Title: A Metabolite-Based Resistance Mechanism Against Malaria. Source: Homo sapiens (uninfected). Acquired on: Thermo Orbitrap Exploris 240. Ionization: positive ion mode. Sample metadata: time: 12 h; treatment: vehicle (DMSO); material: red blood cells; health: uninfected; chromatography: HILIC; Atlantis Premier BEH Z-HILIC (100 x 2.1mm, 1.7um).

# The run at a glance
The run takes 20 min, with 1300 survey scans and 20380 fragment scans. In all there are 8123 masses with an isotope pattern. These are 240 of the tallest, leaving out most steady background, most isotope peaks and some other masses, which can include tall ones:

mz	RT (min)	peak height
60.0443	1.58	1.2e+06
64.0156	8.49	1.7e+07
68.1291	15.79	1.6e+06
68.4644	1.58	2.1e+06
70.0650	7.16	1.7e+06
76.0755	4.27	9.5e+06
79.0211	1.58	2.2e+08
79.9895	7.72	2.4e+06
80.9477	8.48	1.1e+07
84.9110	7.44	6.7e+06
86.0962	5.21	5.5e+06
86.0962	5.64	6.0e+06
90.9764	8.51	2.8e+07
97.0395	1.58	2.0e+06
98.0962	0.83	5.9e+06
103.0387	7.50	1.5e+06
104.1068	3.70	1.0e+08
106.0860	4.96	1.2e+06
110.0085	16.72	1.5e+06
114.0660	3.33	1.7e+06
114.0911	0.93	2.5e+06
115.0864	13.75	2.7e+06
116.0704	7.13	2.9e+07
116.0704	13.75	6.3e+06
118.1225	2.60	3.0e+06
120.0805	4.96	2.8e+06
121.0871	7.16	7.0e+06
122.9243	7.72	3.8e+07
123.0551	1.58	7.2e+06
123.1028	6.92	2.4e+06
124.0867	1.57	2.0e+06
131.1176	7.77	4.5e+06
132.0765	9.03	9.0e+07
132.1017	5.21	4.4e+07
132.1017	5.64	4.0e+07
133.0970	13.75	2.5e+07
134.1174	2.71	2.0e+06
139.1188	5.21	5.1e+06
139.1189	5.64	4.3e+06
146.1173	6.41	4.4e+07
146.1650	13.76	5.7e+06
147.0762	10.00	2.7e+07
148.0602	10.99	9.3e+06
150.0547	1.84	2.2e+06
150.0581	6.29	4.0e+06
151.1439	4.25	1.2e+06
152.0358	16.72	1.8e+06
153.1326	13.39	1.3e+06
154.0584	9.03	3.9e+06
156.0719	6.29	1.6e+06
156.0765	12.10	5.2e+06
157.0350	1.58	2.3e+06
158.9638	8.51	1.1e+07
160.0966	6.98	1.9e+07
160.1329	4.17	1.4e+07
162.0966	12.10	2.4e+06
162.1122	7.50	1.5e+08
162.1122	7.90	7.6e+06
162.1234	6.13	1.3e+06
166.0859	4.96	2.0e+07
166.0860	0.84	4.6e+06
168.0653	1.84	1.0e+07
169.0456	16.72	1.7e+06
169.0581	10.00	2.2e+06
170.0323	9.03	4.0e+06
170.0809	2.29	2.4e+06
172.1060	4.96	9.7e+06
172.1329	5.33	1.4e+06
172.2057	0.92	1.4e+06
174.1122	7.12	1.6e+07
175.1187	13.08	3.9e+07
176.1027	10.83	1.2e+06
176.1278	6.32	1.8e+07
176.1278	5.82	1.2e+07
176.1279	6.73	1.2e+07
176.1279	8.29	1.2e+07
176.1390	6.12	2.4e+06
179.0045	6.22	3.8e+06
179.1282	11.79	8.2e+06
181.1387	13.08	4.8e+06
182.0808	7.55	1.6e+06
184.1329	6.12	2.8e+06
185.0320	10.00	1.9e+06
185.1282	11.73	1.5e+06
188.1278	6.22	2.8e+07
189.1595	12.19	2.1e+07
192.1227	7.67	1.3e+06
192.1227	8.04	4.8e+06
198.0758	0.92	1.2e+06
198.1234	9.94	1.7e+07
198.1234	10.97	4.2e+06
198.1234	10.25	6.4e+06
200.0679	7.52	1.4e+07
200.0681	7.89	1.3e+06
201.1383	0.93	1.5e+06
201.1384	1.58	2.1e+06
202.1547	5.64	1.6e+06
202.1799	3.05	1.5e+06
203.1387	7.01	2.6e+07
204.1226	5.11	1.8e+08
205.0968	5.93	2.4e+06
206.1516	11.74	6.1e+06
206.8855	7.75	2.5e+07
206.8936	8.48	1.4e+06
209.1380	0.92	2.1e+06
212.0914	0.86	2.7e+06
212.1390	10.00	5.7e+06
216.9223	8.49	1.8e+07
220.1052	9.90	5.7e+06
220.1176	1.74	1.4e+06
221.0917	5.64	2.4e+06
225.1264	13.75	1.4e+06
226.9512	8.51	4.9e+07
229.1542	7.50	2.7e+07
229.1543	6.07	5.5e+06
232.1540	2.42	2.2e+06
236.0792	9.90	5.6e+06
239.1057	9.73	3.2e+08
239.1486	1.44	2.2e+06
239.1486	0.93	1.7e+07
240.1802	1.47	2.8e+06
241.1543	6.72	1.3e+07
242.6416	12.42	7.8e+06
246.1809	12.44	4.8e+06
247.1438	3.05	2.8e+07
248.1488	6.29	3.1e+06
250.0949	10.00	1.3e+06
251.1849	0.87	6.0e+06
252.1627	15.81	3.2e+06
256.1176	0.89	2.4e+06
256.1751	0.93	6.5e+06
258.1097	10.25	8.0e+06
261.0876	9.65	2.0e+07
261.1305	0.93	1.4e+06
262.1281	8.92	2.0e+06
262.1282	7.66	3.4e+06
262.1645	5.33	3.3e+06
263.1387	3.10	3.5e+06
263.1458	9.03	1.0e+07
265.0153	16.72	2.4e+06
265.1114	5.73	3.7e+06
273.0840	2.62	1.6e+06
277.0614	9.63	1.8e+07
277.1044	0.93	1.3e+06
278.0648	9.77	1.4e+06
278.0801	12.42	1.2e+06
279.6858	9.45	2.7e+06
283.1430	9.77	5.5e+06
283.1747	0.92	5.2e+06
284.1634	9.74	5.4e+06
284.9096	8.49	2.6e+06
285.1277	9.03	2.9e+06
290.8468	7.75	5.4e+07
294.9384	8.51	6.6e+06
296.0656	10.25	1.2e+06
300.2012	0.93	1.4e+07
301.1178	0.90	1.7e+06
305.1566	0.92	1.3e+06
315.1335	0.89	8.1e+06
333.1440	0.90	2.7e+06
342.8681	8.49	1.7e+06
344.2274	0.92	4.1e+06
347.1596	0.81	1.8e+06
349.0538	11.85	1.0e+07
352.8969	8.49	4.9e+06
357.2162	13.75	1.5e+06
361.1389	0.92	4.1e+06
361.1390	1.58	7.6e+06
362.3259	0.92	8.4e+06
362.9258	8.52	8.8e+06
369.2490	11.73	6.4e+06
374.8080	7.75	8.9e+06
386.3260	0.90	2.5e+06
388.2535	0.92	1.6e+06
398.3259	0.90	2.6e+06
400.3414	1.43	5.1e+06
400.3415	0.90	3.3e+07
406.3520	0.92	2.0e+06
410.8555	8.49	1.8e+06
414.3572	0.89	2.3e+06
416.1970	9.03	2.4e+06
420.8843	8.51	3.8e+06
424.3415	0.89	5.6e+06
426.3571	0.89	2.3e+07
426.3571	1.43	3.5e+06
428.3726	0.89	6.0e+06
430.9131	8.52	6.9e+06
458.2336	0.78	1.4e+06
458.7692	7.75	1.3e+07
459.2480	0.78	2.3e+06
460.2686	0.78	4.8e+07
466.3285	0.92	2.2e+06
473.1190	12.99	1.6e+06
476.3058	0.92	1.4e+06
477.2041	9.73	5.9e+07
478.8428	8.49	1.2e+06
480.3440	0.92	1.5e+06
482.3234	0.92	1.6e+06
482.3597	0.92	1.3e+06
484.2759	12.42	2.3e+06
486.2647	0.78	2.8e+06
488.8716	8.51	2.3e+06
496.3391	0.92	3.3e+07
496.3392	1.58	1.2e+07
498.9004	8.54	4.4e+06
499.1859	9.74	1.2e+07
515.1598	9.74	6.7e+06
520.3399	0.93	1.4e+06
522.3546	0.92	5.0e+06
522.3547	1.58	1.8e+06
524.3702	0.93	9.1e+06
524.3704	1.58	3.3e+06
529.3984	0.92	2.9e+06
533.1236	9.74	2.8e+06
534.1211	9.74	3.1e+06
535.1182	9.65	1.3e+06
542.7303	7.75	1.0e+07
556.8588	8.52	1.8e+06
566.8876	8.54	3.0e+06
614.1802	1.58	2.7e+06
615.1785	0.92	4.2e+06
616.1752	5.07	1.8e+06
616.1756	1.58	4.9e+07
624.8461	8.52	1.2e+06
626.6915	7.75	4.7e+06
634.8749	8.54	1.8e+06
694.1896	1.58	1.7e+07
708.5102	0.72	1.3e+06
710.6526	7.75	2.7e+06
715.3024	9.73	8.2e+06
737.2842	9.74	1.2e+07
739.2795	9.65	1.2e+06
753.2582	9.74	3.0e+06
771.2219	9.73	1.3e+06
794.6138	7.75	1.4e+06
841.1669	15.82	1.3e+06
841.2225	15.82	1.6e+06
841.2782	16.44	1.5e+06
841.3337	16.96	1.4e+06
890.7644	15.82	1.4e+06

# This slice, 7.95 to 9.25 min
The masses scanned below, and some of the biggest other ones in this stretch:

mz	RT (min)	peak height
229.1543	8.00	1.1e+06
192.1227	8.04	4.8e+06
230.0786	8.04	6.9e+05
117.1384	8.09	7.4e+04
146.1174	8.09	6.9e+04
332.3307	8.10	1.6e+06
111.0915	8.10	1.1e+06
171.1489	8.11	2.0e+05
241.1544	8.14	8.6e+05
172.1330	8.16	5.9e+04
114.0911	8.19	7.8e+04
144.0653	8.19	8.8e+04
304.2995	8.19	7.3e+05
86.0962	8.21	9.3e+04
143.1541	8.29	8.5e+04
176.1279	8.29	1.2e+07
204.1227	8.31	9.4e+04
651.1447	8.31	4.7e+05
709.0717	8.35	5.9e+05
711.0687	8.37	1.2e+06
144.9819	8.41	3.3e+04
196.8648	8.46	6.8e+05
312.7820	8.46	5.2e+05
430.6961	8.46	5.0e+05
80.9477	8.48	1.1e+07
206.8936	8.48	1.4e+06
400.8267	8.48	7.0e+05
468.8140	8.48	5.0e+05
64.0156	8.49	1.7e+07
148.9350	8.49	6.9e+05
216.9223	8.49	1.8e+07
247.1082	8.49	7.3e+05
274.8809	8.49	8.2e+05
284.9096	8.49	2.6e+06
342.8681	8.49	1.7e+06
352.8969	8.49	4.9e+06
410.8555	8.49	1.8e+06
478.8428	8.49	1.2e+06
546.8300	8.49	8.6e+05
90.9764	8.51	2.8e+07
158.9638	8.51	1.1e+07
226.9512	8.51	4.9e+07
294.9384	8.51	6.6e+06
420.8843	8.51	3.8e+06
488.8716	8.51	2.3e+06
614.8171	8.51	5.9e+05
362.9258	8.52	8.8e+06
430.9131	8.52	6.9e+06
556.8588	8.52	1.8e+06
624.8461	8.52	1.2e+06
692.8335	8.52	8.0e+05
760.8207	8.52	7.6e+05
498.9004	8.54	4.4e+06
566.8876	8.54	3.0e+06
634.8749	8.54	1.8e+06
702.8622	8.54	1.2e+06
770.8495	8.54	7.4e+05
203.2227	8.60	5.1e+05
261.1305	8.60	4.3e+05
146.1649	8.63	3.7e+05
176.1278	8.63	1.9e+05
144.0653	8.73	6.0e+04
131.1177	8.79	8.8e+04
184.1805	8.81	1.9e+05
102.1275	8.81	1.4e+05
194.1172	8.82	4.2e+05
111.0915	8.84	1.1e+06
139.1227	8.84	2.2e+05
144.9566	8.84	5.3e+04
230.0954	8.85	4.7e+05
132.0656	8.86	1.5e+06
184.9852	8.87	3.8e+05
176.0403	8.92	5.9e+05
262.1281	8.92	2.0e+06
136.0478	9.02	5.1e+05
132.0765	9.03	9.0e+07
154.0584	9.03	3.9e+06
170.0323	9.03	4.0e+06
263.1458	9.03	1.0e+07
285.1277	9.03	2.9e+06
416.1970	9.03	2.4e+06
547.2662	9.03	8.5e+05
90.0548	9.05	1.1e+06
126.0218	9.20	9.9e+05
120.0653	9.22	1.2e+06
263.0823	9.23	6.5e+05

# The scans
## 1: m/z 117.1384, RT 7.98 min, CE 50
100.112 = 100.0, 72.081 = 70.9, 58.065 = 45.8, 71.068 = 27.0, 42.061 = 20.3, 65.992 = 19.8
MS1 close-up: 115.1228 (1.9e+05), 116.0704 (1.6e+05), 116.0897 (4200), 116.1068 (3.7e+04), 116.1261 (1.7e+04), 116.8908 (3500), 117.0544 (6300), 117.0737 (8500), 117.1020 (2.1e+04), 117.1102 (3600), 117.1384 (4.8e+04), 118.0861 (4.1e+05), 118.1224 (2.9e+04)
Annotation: C6H17N2+; most likely C6H16N2 as [M+H]+. No structure assigned. Estimated probability 0.94. Likely class: Organonitrogen compounds.
Peak formulas, by exact mass:
  58.065 = C3H8N+ (C3H9N lost)
  72.081 = C4H10N+ (C2H7N lost)
  100.112 = C6H14N+ (NH3 lost)

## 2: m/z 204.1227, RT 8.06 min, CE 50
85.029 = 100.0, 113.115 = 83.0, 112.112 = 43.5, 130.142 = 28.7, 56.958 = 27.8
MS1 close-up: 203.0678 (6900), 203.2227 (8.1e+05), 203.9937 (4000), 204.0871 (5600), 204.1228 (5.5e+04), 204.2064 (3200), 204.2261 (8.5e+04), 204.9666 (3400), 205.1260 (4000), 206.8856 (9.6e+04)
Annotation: Ion formula C9H18NO4+; adduct and structure open. Estimated probability 0.97.
Peak formulas, by exact mass:
  85.029 = C4H5O2+ (C5H13NO2 lost)
  112.112 = C7H14N+ (C2H4O4 lost)

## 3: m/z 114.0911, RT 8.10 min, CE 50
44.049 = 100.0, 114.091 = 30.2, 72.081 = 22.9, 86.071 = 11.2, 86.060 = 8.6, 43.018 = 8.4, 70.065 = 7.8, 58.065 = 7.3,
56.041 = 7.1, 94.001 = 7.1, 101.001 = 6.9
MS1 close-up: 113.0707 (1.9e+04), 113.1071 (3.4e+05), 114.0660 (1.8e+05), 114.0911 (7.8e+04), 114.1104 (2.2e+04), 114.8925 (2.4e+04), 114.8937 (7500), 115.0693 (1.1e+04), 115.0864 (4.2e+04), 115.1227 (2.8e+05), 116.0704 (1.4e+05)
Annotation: Ion formula C6H12NO+; adduct and structure open. Estimated probability 0.97.
Peak formulas, by exact mass:
  43.018 = C2H3O+ (C4H9N lost)
  44.049 = C2H6N+ (C4H6O lost)
  58.065 = C3H8N+ (C3H4O lost)
  70.065 = C4H8N+ (C2H4O lost)
  72.081 = C4H10N+ (C2H2O lost)
  86.060 = C4H8NO+ (C2H4 lost)
  114.091 = C6H12NO+ precursor

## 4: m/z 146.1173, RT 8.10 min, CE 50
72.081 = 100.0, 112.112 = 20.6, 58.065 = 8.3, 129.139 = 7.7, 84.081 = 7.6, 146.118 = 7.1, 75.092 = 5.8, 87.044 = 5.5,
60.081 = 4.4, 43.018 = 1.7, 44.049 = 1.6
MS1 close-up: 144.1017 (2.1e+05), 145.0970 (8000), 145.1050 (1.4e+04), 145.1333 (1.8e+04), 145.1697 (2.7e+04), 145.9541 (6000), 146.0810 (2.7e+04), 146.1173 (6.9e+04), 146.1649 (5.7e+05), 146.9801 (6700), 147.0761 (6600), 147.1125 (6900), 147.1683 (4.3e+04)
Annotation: Ion formula C7H16NO2+; adduct and structure open. Estimated probability 1.00. Likely class: Carboxylic acids and derivatives.
Peak formulas, by exact mass:
  58.065 = C3H8N+ (C4H8O2 lost)
  60.081 = C3H10N+ (C4H6O2 lost)
  72.081 = C4H10N+ (C3H6O2 lost)
  84.081 = C5H10N+ (C2H6O2 lost)
  87.044 = C4H7O2+ (C3H9N lost)
  146.118 = C7H16NO2+ precursor

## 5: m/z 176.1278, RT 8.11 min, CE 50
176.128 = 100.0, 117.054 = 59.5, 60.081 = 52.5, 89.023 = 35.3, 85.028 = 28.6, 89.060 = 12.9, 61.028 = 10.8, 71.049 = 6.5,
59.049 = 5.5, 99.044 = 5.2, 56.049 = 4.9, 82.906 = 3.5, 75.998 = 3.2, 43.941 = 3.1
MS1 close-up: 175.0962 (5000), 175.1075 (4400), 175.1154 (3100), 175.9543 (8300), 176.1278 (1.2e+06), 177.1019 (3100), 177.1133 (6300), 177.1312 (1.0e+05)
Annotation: Ion formula C8H18NO3+; adduct and structure open. Estimated probability 1.00.
Peak formulas, by exact mass:
  56.049 = C3H6N+ (C5H12O3 lost)
  59.049 = C3H7O+ (C5H11NO2 lost)
  60.081 = C3H10N+ (C5H8O3 lost)
  61.028 = C2H5O2+ (C6H13NO lost)
  71.049 = C4H7O+ (C4H11NO2 lost)
  85.028 = C4H5O2+
  89.023 = C3H5O3+ (C5H13N lost)
  89.060 = C4H9O2+ (C4H9NO lost)
  99.044 = C5H7O2+
  117.054 = C5H9O3+ (C3H9N lost)
  176.128 = C8H18NO3+ precursor

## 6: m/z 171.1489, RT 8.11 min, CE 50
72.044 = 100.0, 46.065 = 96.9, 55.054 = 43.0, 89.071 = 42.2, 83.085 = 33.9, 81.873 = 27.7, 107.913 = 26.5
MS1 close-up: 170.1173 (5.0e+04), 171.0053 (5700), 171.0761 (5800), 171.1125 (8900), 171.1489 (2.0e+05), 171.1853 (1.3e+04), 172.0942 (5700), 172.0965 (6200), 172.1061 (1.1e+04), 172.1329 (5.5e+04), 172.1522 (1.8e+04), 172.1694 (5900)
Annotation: [M+H]+ of C9H18N2O: 3-Cyclohexyl-1,1-dimethylurea, CN(C)C(=O)NC1CCCCC1. Estimated probability 0.91. Likely class: Organic carbonic acids and derivatives.
Peak formulas, by exact mass:
  46.065 = C2H8N+ (C7H11NO lost)
  55.054 = C4H7+ (C5H12N2O lost)
  72.044 = C3H6NO+ (C6H13N lost)
  83.085 = C6H11+ from *C1CCCCC1
  89.071 = C3H9N2O+ (C6H10 lost)
Ranked candidates for C9H18N2O [M+H]+:
  3-Cyclohexyl-1,1-dimethylurea, CN(C)C(=O)NC1CCCCC1: 0.91
  something else: 0.09

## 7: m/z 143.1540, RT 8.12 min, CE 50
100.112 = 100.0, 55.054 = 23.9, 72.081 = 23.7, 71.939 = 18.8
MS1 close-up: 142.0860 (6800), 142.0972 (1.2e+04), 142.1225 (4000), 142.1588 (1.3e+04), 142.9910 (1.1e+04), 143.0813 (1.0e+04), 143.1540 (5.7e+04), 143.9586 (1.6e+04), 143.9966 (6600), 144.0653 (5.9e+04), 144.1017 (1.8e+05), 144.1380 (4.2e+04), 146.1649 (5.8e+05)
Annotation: Ion formula C8H19N2+; adduct and structure open. Estimated probability 1.00.
Peak formulas, by exact mass:
  55.054 = C4H7+ (C4H12N2 lost)
  72.081 = C4H10N+ (C4H9N lost)
  100.112 = C6H14N+ (C2H5N lost)

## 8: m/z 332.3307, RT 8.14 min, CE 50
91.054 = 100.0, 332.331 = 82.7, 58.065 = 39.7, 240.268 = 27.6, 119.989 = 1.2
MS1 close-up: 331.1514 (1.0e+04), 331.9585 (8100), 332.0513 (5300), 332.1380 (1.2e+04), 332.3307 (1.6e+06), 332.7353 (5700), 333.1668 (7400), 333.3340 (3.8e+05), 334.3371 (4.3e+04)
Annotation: [M]+ of C23H42N: Benzyl-dimethyl-tetradecylammonium, CCCCCCCCCCCCCC[N+](C)(C)Cc1ccccc1, or an isomer much like it. Estimated probability 0.97. Likely class: Benzene and substituted derivatives.
Peak formulas, by exact mass:
  58.065 = C3H8N+
  91.054 = C7H7+
  240.268 = C16H34N+ (C7H8 lost)
  332.331 = C23H42N+ precursor

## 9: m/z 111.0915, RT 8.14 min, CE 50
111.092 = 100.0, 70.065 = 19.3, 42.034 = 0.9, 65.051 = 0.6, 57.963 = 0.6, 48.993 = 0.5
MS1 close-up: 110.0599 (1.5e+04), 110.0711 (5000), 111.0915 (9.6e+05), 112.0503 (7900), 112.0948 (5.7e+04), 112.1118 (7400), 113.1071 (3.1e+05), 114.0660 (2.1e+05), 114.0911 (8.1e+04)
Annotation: Ion formula C6H11N2+; adduct and structure open. Estimated probability 0.99.
Peak formulas, by exact mass:
  42.034 = C2H4N+ (C4H7N lost)
  70.065 = C4H8N+ (C2H3N lost)
  111.092 = C6H11N2+ precursor

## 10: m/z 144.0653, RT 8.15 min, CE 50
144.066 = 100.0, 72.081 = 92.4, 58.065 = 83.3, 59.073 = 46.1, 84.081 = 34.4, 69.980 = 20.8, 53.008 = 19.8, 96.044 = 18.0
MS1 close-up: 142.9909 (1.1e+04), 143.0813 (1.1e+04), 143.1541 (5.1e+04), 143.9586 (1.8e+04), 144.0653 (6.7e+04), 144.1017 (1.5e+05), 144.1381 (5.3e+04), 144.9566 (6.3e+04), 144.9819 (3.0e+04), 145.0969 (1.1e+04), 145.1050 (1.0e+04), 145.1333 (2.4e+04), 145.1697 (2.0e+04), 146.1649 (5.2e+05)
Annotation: Ion formula C6H10NO3+; adduct and structure open. Estimated probability 0.98.
Peak formulas, by exact mass:
  58.065 = C3H8N+ (C3H2O3 lost)
  72.081 = C4H10N+ (C2O3 lost)
  96.044 = C5H6NO+ (CH4O2 lost)
  144.066 = C6H10NO3+ precursor

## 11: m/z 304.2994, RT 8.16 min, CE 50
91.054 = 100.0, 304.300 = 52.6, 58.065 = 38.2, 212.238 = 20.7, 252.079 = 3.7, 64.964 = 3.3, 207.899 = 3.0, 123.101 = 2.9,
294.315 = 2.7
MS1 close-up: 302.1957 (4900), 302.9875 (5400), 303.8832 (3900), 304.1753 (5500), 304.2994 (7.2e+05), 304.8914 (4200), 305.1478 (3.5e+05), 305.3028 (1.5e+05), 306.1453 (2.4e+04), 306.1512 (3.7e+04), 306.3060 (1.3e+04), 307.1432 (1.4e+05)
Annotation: [M]+ of C21H38N: Benzododecinium, CCCCCCCCCCCC[N+](C)(C)Cc1ccccc1, or an isomer much like it. Estimated probability 0.97. Likely class: Benzene and substituted derivatives.
Peak formulas, by exact mass:
  58.065 = C3H8N+
  91.054 = C7H7+
  304.300 = C21H38N+ precursor

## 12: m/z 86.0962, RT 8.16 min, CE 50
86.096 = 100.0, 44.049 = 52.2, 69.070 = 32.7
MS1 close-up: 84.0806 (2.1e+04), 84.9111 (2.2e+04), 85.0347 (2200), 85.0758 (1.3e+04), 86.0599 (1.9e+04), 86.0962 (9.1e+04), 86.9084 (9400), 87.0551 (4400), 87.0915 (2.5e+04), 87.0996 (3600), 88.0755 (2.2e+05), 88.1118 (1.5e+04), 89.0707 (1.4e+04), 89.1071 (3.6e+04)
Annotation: Ion formula C5H12N+; adduct and structure open. May be an in-source fragment. Estimated probability 1.00.
Peak formulas, by exact mass:
  44.049 = C2H6N+ (C3H6 lost)
  69.070 = C5H9+ (NH3 lost)
  86.096 = C5H12N+ precursor

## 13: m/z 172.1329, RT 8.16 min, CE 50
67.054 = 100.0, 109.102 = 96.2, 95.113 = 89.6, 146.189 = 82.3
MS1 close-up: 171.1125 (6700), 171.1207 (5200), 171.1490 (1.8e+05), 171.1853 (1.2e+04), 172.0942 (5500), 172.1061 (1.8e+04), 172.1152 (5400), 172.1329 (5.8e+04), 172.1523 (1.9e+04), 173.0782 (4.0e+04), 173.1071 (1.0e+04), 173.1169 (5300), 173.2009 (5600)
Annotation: Ion formula C9H18NO2+; adduct and structure open. Estimated probability 0.98.
Peak formulas, by exact mass:
  67.054 = C5H7+ (C4H11NO2 lost)
  109.102 = C8H13+ (CH5NO2 lost)

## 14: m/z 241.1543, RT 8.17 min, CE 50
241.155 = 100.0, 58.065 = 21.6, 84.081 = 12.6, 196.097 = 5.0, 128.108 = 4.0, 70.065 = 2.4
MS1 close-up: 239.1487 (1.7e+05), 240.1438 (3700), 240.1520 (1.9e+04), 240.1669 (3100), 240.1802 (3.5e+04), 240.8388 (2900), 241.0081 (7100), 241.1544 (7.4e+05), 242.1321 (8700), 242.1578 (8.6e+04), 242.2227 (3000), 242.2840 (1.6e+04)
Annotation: Ion formula C12H21N2O3+; adduct and structure open. Estimated probability 1.00. Likely class: Carboxylic acids and derivatives.
Peak formulas, by exact mass:
  58.065 = C3H8N+ (C9H13NO3 lost)
  70.065 = C4H8N+ (C8H13NO3 lost)
  84.081 = C5H10N+ (C7H11NO3 lost)
  128.108 = C7H14NO+ (C5H7NO2 lost)
  196.097 = C10H14NO3+ (C2H7N lost)
  241.155 = C12H21N2O3+ precursor

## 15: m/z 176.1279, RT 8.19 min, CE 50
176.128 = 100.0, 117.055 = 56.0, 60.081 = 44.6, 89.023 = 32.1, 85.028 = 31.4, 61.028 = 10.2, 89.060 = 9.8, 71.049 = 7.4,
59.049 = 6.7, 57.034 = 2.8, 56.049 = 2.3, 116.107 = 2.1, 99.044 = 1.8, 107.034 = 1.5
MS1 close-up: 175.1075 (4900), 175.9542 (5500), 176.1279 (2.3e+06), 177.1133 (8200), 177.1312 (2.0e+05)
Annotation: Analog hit: Carnitine | C[N+](C)(C)CC(O)CC(=O)[O-] | [M+H]+ | delta +14.0157 | +CH2. (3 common, 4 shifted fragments) Formula C8H17NO3, [M+H]+. The formula is firmer than the structure.
Peak formulas, by exact mass:
  57.034 = C3H5O+ (C5H13NO2 lost)
  60.081 = C3H10N+ (C5H8O3 lost)
  61.028 = C2H5O2+ (C6H13NO lost)
  71.049 = C4H7O+ (C4H11NO2 lost)
  85.028 = C4H5O2+
  99.044 = C5H7O2+
  116.107 = C6H14NO+ (C2H4O2 lost)
  117.055 = C5H9O3+ (C3H9N lost)
  176.128 = C8H18NO3+ precursor

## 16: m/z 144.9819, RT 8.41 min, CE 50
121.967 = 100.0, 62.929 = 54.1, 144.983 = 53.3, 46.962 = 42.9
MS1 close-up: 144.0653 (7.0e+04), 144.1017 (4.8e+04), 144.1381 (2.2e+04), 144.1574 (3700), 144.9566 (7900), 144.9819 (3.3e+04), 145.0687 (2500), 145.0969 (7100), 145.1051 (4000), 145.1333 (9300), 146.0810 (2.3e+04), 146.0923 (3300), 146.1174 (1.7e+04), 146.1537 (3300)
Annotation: Reads as inorganic or metal-containing ion. A better scan would help confirm this. Estimated probability 0.78.

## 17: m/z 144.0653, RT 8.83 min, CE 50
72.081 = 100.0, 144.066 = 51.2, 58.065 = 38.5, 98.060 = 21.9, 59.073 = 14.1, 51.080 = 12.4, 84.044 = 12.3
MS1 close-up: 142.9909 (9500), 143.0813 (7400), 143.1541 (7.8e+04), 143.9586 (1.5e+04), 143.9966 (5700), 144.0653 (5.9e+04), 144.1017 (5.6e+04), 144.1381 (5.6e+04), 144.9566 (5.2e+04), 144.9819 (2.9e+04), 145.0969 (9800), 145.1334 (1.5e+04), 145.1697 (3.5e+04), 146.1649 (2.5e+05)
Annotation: Ion formula C6H10NO3+; adduct and structure open. Estimated probability 0.97.
Peak formulas, by exact mass:
  58.065 = C3H8N+ (C3H2O3 lost)
  72.081 = C4H10N+ (C2O3 lost)
  84.044 = C4H6NO+ (C2H4O2 lost)
  98.060 = C5H8NO+ (CH2O2 lost)
  144.066 = C6H10NO3+ precursor

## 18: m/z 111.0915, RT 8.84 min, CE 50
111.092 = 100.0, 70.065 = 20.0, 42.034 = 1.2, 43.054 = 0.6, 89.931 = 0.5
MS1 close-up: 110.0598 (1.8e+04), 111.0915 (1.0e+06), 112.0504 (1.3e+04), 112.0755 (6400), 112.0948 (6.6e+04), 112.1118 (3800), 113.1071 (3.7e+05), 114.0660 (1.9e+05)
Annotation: Ion formula C6H11N2+; adduct and structure open. Estimated probability 0.99.
Peak formulas, by exact mass:
  42.034 = C2H4N+ (C4H7N lost)
  70.065 = C4H8N+ (C2H3N lost)
  111.092 = C6H11N2+ precursor

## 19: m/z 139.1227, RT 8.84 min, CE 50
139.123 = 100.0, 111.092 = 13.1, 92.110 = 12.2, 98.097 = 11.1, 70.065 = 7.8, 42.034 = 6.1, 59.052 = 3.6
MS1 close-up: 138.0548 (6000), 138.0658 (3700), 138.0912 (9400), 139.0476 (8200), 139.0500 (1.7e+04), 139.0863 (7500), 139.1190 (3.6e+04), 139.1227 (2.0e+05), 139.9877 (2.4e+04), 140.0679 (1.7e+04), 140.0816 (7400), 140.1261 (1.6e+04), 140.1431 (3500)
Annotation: Ion formula C8H15N2+; adduct and structure open. Estimated probability 1.00.
Peak formulas, by exact mass:
  42.034 = C2H4N+ (C6H11N lost)
  70.065 = C4H8N+ (C4H7N lost)
  98.097 = C6H12N+ (C2H3N lost)
  111.092 = C6H11N2+ (C2H4 lost)
  139.123 = C8H15N2+ precursor

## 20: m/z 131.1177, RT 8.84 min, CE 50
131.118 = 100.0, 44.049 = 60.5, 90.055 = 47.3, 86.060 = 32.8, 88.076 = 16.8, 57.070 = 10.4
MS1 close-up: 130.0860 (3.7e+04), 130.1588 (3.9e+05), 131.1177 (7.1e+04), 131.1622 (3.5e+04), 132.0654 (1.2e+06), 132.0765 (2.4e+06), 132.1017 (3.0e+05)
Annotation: Ion formula C6H15N2O+; adduct and structure open. Estimated probability 0.99.
Peak formulas, by exact mass:
  44.049 = C2H6N+ (C4H9NO lost)
  57.070 = C4H9+ (C2H6N2O lost)
  86.060 = C4H8NO+ (C2H7N lost)
  88.076 = C4H10NO+ (C2H5N lost)
  131.118 = C6H15N2O+ precursor
Ranked candidates for C6H14N2O [M+H]+:
  1-(dimethylamino)pyrrolidin-3-ol, CN(C)N1CCC(O)C1: 0.10
  something else: 0.90

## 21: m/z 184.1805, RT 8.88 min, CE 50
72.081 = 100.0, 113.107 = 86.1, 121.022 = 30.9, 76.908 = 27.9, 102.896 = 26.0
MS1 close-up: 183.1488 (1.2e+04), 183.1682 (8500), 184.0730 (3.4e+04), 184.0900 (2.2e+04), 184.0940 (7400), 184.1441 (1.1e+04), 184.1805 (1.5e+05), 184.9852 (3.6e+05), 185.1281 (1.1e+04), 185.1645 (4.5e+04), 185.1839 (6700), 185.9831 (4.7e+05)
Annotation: C10H22N3+; most likely C10H21N3 as [M+H]+. No structure assigned. Estimated probability 0.79.
Peak formulas, by exact mass:
  72.081 = C4H10N+ (C6H12N2 lost)
  113.107 = C6H13N2+ (C4H9N lost)

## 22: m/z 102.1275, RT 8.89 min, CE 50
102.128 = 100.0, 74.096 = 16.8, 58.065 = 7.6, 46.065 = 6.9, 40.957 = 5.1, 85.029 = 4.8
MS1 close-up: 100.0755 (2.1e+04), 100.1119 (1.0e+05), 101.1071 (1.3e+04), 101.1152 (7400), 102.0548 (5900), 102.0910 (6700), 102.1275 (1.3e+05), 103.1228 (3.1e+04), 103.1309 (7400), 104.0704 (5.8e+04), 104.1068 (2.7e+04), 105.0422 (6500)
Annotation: C6H16N+; most likely C6H15N as [M+H]+. No structure assigned. Estimated probability 0.84. Likely class: Organonitrogen compounds.
Peak formulas, by exact mass:
  46.065 = C2H8N+ (C4H8 lost)
  58.065 = C3H8N+ (C3H8 lost)
  74.096 = C4H12N+ (C2H4 lost)
  102.128 = C6H16N+ precursor
Ranked candidates for C6H15N [M+H]+:
  Triethylamine, CCN(CC)CC: 0.41
  hexylamine, CCCCCCN: 0.18
  methanidyl(pentan-2-yl)azanium, [CH2-][NH2+]C(C)CCC: 0.05
  something else: 0.36

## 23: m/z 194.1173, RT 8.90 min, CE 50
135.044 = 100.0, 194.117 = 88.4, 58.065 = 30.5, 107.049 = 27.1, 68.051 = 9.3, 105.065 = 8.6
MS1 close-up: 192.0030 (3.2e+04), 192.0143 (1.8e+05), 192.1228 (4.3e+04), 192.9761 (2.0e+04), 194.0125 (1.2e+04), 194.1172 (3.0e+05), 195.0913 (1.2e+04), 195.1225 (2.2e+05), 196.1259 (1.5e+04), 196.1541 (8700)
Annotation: Losses from the precursor: C3H9N to 135.044.

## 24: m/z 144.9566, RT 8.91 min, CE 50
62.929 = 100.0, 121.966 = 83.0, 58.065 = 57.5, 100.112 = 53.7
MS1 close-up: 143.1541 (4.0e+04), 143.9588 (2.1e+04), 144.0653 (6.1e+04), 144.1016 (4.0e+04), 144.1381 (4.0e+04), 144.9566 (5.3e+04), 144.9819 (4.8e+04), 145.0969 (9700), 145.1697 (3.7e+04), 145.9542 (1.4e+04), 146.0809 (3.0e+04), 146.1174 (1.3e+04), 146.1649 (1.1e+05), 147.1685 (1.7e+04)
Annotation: Reads as inorganic or metal-containing ion. Estimated probability 0.80. The spectrum may be mixed.

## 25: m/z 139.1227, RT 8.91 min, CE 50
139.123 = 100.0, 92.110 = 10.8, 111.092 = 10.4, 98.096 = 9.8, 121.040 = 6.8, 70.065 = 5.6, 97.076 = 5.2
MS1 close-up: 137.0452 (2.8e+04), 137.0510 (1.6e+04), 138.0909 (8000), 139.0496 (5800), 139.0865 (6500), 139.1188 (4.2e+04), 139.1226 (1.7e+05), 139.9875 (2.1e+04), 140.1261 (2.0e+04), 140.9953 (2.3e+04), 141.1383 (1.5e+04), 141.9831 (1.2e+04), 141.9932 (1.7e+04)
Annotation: Ion formula C8H15N2+; adduct and structure open. Estimated probability 0.99.
Peak formulas, by exact mass:
  70.065 = C4H8N+ (C4H7N lost)
  97.076 = C5H9N2+ (C3H6 lost)
  98.096 = C6H12N+ (C2H3N lost)
  111.092 = C6H11N2+ (C2H4 lost)
  139.123 = C8H15N2+ precursor

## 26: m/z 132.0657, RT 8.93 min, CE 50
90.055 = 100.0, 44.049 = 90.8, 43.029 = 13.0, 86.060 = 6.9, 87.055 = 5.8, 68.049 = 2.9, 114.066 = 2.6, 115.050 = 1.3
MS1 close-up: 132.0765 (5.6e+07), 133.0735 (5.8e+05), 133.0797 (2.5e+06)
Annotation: [M+H]+ of C5H9NO3; best candidate, uncertain: N-acetylalanine, CC(=O)NC(C)C(=O)O. Estimated probability 0.55. Likely class: Carboxylic acids and derivatives. A better scan would help confirm this. The spectrum may be mixed.
Peak formulas, by exact mass:
  44.049 = C2H6N+ (C3H4O3 lost)
  86.060 = C4H8NO+ (CH2O2 lost)
  90.055 = C3H8NO2+ (C2H2O lost)
Ranked candidates for C5H9NO3 [M+H]+:
  N-acetylalanine, CC(=O)NC(C)C(=O)O: 0.55
  something else: 0.45

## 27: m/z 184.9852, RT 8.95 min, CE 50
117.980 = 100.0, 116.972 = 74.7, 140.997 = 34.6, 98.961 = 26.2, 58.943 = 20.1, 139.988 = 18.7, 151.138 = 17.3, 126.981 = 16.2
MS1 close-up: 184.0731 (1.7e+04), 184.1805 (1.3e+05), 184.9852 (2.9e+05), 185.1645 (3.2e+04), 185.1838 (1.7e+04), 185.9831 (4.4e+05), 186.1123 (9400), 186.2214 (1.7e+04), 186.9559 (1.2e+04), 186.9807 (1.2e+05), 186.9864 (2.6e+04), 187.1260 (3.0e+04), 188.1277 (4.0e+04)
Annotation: Reads as inorganic or metal-containing ion. Estimated probability 0.80.

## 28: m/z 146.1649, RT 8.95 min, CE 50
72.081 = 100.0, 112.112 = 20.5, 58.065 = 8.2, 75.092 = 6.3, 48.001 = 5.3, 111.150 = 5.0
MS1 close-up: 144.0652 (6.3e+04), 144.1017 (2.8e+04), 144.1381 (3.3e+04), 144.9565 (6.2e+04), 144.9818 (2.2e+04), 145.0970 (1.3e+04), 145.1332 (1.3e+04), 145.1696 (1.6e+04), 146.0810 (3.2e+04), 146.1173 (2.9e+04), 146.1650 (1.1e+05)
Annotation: [M+H]+ of C7H19N3, probably spermidine, NCCCCNCCCN. Estimated probability 0.90. Likely class: Organonitrogen compounds.
Peak formulas, by exact mass:
  58.065 = C3H8N+ (C4H12N2 lost)
  72.081 = C4H10N+ from *CCCCN
  75.092 = C3H11N2+ (C4H9N lost)
Ranked candidates for C7H19N3 [M+H]+:
  spermidine, NCCCCNCCCN: 0.90
  something else: 0.10

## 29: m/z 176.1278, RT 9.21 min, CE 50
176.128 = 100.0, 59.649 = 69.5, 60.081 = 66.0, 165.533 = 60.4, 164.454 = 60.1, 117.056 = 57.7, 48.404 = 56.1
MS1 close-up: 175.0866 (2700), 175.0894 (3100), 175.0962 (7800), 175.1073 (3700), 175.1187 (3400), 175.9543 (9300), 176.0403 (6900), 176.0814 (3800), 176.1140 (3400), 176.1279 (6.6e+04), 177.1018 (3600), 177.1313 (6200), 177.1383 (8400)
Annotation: Ion formula C8H18NO3+; adduct and structure open. Much of the strong signal is not assigned to this ion.

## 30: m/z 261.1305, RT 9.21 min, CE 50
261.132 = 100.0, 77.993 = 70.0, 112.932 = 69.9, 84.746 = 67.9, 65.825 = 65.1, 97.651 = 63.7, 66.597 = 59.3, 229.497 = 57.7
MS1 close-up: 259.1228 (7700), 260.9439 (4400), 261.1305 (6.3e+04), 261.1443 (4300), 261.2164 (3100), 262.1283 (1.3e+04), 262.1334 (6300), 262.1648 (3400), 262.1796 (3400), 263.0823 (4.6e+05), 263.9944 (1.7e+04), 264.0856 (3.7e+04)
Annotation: Ion formula C10H22NaO6+; adduct and structure open. Another ion of the same compound would help confirm this. Much of the strong signal is not assigned to this ion.

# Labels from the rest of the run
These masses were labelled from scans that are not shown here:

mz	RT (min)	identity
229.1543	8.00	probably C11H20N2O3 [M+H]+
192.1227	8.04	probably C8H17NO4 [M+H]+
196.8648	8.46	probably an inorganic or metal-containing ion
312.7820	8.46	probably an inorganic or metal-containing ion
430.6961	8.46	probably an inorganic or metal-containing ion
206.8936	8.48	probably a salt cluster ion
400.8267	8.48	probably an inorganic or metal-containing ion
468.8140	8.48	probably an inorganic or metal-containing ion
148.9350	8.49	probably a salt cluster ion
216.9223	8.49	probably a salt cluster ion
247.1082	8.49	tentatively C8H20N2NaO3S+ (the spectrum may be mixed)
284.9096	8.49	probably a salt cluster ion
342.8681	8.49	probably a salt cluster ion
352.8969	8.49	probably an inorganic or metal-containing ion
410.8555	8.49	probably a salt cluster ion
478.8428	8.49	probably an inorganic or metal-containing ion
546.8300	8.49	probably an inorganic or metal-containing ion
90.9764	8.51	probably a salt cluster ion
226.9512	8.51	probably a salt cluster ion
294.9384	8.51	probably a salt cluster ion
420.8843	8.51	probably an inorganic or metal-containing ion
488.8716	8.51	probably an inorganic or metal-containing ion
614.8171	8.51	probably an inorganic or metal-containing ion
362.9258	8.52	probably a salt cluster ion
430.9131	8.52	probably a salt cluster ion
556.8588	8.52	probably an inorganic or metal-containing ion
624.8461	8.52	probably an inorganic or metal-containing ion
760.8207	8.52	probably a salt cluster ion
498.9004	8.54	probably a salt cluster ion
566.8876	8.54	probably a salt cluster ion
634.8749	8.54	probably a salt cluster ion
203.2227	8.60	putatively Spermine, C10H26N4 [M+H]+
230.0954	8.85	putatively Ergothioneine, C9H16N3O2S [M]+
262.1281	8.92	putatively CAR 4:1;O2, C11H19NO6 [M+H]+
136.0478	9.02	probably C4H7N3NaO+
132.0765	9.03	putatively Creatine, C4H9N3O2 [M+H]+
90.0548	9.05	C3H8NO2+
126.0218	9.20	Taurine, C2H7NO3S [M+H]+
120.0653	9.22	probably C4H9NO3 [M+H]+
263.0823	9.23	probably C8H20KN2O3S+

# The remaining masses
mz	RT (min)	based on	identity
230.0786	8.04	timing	probably [M+K]+ of the molecule that gives 192.1227 (C8H17NO4)
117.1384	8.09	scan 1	probably C6H16N2 [M+H]+
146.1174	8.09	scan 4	C7H16NO2+
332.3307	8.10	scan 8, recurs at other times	Benzyl-dimethyl-tetradecylammonium or an isomer, C23H42N [M]+, usually a lab contaminant (perhaps background, or a peak's tail)
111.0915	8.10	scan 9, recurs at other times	C6H11N2+ (perhaps background, or a peak's tail)
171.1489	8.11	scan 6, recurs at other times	3-Cyclohexyl-1,1-dimethylurea, C9H18N2O [M+H]+ (perhaps background, or a peak's tail)
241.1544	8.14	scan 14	C12H21N2O3+
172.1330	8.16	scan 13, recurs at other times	C9H18NO2+ (perhaps background, or a peak's tail)
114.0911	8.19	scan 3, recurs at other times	C6H12NO+ (perhaps background, or a peak's tail)
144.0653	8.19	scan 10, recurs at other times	C6H10NO3+ (perhaps background, or a peak's tail)
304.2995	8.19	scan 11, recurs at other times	Benzododecinium or an isomer, C21H38N [M]+, usually a lab contaminant (perhaps background, or a peak's tail)
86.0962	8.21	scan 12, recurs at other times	C5H12N+ (perhaps background, or a peak's tail)
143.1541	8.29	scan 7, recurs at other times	C8H19N2+ (perhaps background, or a peak's tail)
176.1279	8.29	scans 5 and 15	probably C8H17NO3 [M+H]+
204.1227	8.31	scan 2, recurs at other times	C9H18NO4+ (perhaps background, or a peak's tail)
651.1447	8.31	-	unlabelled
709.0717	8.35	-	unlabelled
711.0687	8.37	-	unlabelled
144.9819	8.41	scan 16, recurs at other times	probably an inorganic or metal-containing ion (perhaps background, or a peak's tail)
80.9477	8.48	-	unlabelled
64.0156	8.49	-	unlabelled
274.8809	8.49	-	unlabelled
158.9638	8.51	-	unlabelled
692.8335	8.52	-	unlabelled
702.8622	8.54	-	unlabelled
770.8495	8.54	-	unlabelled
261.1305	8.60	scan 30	probably C10H22NaO6+ (the spectrum may be mixed)
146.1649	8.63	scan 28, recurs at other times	likely spermidine, C7H19N3 [M+H]+ (perhaps background, or a peak's tail)
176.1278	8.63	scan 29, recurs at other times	probably C8H18NO3+ (the spectrum may be mixed) (perhaps background, or a peak's tail)
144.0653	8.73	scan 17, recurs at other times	C6H10NO3+ (perhaps background, or a peak's tail)
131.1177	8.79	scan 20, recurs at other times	C6H15N2O+ (perhaps background, or a peak's tail)
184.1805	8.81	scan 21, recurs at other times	probably C10H21N3 [M+H]+ (perhaps background, or a peak's tail)
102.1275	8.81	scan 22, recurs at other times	probably C6H15N [M+H]+ (perhaps background, or a peak's tail)
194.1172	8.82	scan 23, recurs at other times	unlabelled (perhaps background, or a peak's tail)
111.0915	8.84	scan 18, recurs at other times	C6H11N2+ (perhaps background, or a peak's tail)
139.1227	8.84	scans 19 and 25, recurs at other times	C8H15N2+ (perhaps background, or a peak's tail)
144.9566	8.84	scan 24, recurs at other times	probably an inorganic or metal-containing ion (perhaps background, or a peak's tail)
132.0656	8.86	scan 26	tentatively N-acetylalanine, C5H9NO3 [M+H]+ (the spectrum may be mixed)
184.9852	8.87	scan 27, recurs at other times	probably an inorganic or metal-containing ion (perhaps background, or a peak's tail)
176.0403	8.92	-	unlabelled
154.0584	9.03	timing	probably [M+Na]+ of the molecule that gives 132.0765 (putatively Creatine)
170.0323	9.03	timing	probably [M+K]+ of the molecule that gives 132.0765 (putatively Creatine)
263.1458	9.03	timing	probably [2M+H]+ of the molecule that gives 132.0765 (putatively Creatine)
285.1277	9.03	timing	probably [2M+Na]+ of the molecule that gives 132.0765 (putatively Creatine)
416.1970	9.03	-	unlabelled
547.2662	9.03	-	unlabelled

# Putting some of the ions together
- At 8.04 min, 2 masses probably come from one molecule, C8H17NO4: 192.1227 [M+H]+ and 230.0786 [M+K]+.
- At 9.03 min, 5 masses probably come from one molecule, putatively Creatine (C4H9N3O2): 132.0765 [M+H]+, 154.0584 [M+Na]+, 170.0323 [M+K]+, 263.1458 [2M+H]+ and 285.1277 [2M+Na]+.